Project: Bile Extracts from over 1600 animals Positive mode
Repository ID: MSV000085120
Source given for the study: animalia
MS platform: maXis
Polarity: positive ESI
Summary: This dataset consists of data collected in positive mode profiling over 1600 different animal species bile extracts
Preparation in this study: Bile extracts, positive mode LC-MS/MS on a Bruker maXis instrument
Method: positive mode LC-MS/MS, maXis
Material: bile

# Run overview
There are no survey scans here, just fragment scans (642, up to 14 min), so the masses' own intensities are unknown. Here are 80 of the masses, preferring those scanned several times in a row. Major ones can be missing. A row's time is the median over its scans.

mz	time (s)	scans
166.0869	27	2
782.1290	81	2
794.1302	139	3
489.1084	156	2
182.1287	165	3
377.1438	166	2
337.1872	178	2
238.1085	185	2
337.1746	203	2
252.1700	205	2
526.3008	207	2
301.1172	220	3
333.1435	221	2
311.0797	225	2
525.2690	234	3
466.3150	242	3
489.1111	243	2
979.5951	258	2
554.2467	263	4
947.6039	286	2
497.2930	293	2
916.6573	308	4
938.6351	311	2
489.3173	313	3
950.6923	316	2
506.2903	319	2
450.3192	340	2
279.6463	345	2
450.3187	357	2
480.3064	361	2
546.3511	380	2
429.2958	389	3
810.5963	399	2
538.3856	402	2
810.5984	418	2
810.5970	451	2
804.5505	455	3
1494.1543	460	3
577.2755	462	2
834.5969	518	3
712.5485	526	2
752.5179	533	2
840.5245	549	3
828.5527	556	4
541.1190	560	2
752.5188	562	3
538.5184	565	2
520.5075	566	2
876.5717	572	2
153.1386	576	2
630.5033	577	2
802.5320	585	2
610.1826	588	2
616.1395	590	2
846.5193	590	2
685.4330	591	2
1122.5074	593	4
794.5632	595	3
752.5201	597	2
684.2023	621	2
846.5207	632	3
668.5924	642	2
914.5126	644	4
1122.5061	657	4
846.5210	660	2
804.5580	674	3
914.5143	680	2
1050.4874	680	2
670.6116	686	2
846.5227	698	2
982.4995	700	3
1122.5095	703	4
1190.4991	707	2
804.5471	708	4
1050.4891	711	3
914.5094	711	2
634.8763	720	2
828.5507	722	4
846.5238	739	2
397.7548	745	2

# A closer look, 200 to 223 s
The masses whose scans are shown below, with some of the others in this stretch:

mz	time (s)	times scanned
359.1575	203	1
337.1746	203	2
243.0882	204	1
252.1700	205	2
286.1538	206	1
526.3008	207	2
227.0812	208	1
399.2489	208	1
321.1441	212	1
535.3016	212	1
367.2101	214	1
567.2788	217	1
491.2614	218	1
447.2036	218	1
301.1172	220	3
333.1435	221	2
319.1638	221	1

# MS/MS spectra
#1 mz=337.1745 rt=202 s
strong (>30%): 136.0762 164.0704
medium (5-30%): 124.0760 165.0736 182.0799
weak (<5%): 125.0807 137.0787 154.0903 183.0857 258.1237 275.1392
Ion formula probably C17H25N2O5+. Estimated probability 0.54.
Peak formulas, by exact mass:
  124.0760: C7H10NO+
  136.0762: C8H10NO+
  164.0704: C9H10NO2+
  182.0799: C9H12NO3+

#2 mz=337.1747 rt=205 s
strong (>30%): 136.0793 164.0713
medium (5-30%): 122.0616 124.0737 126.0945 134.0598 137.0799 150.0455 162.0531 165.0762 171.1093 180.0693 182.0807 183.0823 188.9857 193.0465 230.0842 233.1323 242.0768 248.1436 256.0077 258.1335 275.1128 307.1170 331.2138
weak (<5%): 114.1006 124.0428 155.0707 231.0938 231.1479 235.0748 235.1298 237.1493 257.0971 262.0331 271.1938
Ion formula probably C17H25N2O5+. Estimated probability 0.54.
Peak formulas, by exact mass:
  134.0598: C8H8NO+
  155.0707: C8H11O3+
  164.0713: C9H10NO2+
  182.0807: C9H12NO3+
  231.1479: C14H19N2O+
  235.1298: C9H19N2O5+
  237.1493: C14H21O3+
  258.1335: C12H20NO5+

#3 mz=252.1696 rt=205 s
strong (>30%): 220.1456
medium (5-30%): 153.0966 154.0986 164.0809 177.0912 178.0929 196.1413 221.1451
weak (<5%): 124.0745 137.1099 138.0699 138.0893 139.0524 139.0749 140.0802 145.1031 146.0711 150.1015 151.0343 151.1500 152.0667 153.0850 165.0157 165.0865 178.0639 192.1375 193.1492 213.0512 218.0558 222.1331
Ion C13H22N3O2+, likely [M+H]+ of C13H21N3O2; structure open. This scan alone may not settle the call. Estimated probability 0.76.
Peak formulas, by exact mass:
  124.0745: C7H10NO+
  164.0809: C8H10N3O+
  177.0912: C11H13O2+
  220.1456: C12H18N3O+

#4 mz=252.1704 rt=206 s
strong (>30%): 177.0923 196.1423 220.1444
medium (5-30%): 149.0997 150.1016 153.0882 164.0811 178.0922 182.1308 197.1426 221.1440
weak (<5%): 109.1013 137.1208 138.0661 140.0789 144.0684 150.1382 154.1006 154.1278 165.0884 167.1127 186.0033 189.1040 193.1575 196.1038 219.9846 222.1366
Ion formula probably C13H22N3O2+. This scan alone may not settle the call.

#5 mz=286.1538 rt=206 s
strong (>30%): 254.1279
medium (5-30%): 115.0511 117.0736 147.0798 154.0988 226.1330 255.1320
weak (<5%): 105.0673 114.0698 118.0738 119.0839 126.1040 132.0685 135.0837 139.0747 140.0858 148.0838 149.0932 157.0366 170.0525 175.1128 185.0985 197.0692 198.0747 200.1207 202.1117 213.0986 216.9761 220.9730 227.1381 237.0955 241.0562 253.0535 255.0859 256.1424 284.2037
Precursor loses CH4O to 254.1279, C2H4O2 to 226.1330. Candidate ion formulas, none certain: C16H20N3O2+ 0.76. Top candidate: [M+H]+ of C16H19N3O2. Assuming C16H20N3O2+: assigned product ions: 254.1279 C15H16N3O+, 226.1330 C14H16N3+, 147.0798 C10H11O+, 115.0511 C4H7N2O2+.

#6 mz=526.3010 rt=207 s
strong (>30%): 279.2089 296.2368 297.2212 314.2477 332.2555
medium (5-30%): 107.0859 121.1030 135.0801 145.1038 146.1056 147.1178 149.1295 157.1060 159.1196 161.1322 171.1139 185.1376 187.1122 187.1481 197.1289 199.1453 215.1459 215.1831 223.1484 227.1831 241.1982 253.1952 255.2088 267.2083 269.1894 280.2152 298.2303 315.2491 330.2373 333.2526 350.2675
Ion formula probably C27H44NO9+. Estimated probability 0.54. Likely class: Steroids and steroid derivatives.
Peak formulas, by exact mass:
  107.0859: C8H11+
  135.0801: C9H11O+
  147.1178: C11H15+
  161.1322: C12H17+
  187.1122: C13H15O+
  187.1481: C14H19+
  223.1484: C17H19+
  253.1952: C19H25+
  255.2088: C19H27+
  267.2083: C20H27+
  269.1894: C19H25O+
  279.2089: C21H27+
  296.2368: C21H30N+
  297.2212: C21H29O+
  298.2303: C21H30O+•
  314.2477: C21H32NO+
  350.2675: C21H36NO3+

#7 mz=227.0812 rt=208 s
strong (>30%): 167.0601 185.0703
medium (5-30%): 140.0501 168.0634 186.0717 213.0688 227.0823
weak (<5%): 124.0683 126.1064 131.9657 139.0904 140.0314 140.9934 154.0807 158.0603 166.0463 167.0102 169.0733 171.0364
Ion C13H11N2O2+, likely [M+H]+ of C13H10N2O2; structure open. This scan alone may not settle the call. Estimated probability 0.93.
Ranked candidates for C13H10N2O2 [M+H]+:
  methyl 9H-pyrido[3,4-b]indole-3-carboxylate, COC(=O)c1cc2c(cn1)[nH]c1ccccc12: 0.40
  COC(=O)c1nccc2c1[nH]c1ccccc12: 0.11
  not listed: 0.49
Peak formulas, by exact mass:
  140.0501: C10H6N+
  167.0601: C11H7N2+
  185.0703: C11H9N2O+
  227.0823: C13H11N2O2+ precursor

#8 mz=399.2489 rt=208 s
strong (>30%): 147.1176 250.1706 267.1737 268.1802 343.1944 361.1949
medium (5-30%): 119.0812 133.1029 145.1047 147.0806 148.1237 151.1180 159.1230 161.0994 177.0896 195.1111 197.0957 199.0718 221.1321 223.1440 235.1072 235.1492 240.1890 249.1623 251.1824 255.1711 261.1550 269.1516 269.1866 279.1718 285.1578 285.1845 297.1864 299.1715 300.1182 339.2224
By mass alone: 159.1230 C6H15N4O+, 147.1176 C11H15+.

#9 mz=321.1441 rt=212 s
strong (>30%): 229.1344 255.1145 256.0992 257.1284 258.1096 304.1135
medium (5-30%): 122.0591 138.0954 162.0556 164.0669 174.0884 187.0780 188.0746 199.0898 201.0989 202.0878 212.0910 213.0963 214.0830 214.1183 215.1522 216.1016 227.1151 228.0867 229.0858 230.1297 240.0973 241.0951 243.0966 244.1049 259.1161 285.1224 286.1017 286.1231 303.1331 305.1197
Ion C16H21N2O5+, likely [M+H]+ of C16H20N2O5; structure open. Estimated probability 0.75.
Peak formulas, by exact mass:
  122.0591: C7H8NO+
  162.0556: C9H8NO2+
  212.0910: C10H14NO4+
  216.1016: C13H14NO2+
  227.1151: C11H17NO4+•
  228.0867: C10H14NO5+
  229.0858: C14H13O3+
  229.1344: C14H17N2O+
  230.1297: C15H18O2+•
  240.0973: C12H16O5+•
  241.0951: C14H13N2O2+
  243.0966: C10H15N2O5+
  244.1049: C10H16N2O5+•
  257.1284: C15H17N2O2+
  285.1224: C16H17N2O3+
  303.1331: C16H19N2O4+

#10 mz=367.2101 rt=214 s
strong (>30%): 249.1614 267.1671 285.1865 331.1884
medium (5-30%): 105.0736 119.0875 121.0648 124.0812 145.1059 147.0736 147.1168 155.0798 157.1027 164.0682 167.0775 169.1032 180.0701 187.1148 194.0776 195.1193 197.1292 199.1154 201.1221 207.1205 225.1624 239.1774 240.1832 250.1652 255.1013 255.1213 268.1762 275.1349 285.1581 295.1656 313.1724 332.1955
Ion C20H31O6+, likely [M+H]+ of C20H30O6; structure open.

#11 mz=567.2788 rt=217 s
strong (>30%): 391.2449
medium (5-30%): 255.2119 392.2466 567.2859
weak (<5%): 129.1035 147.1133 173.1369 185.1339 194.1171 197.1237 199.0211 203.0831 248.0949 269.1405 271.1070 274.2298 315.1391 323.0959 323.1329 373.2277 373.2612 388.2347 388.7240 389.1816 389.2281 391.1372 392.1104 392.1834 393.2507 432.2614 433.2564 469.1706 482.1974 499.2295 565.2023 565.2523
Ion C27H44NaO11+, likely [M+Na]+ of C27H44O11; structure open. Estimated probability 0.87.
Peak formulas, by exact mass:
  255.2119: C19H27+
  391.2449: C21H36NaO5+

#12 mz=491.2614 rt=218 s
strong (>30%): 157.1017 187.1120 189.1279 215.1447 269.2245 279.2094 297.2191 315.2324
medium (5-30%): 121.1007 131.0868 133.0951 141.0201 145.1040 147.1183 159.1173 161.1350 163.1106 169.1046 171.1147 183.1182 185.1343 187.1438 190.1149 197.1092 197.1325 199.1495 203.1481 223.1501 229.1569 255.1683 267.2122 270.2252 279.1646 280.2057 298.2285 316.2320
Ion formula C27H39O8+; adduct and structure open. Estimated probability 0.99.
Peak formulas, by exact mass:
  121.1007: C9H13+
  157.1017: C12H13+
  159.1173: C12H15+
  163.1106: C11H15O+
  187.1120: C13H15O+
  189.1279: C13H17O+
  197.1325: C15H17+
  229.1569: C16H21O+
  267.2122: C20H27+
  269.2245: C20H29+
  279.2094: C21H27+
  297.2191: C21H29O+
  298.2285: C21H30O+•
  315.2324: C21H31O2+

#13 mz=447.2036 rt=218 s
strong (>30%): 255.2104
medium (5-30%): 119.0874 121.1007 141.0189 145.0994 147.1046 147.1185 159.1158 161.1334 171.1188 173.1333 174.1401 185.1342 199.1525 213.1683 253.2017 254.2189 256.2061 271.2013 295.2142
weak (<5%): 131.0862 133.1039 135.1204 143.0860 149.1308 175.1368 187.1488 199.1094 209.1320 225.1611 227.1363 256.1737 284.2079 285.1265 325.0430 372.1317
By mass alone: 173.1333 C13H17+, 161.1334 C12H17+, 121.1007 C9H13+.

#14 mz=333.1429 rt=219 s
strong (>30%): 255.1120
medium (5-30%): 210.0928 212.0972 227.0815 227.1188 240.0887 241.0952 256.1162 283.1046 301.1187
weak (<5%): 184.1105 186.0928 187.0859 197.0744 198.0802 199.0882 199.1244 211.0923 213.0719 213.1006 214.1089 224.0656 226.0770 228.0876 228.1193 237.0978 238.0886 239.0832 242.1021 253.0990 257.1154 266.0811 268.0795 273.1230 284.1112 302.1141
Ion C17H21N2O5+, likely [M+H]+ of C17H20N2O5; structure open. Estimated probability 0.90.
Peak formulas, by exact mass:
  227.0815: C13H11N2O2+
  227.1188: C14H15N2O+
  240.0887: C14H12N2O2+•
  241.0952: C14H13N2O2+
  255.1120: C15H15N2O2+
  301.1187: C16H17N2O4+

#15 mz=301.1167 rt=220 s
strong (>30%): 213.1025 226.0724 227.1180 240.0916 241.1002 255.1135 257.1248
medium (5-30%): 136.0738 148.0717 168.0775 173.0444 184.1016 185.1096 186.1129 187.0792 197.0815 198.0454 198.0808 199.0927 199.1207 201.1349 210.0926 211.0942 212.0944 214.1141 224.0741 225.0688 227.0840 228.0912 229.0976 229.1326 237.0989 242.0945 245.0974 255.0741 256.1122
Ion C16H17N2O4+, likely [M+H]+ of C16H16N2O4; structure open. Estimated probability 0.80.
Peak formulas, by exact mass:
  197.0815: C10H13O4+
  210.0926: C14H12NO+
  212.0944: C13H12N2O+•
  213.1025: C13H13N2O+
  226.0724: C13H10N2O2+•
  227.1180: C14H15N2O+
  229.0976: C13H13N2O2+
  229.1326: C14H17N2O+
  237.0989: C12H15NO4+•
  242.0945: C15H14O3+•
  255.0741: C14H11N2O3+
  255.1135: C15H15N2O2+

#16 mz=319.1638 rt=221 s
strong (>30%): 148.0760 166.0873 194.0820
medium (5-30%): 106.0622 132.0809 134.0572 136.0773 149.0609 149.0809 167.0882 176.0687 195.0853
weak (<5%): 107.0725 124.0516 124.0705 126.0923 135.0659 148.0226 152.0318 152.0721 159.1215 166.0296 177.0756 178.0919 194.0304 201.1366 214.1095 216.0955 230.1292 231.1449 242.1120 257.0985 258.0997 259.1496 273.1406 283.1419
Ion C17H23N2O4+, likely [M+H]+ of C17H22N2O4; structure open. Estimated probability 0.86.
Peak formulas, by exact mass:
  132.0809: C9H10N+
  135.0659: C5H11O4+
  148.0760: C9H10NO+
  166.0873: C9H12NO2+
  194.0820: C10H12NO3+
  283.1419: C17H19N2O2+

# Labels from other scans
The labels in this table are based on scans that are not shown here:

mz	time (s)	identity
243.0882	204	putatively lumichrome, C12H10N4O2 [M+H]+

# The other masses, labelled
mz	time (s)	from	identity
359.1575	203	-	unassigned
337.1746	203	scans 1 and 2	tentatively C17H25N2O5+
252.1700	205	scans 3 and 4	probably C13H21N3O2 [M+H]+
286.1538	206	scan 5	unassigned
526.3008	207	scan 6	tentatively C27H44NO9+
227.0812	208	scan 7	probably C13H10N2O2 [M+H]+
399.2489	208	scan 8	unassigned
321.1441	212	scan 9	probably C16H20N2O5 [M+H]+
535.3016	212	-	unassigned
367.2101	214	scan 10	probably C20H30O6 [M+H]+
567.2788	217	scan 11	probably C27H44O11 [M+Na]+
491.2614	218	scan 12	C27H39O8+
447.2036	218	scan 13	unassigned
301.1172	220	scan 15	probably C16H16N2O4 [M+H]+
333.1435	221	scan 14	probably C17H20N2O5 [M+H]+
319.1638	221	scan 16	probably C17H22N2O4 [M+H]+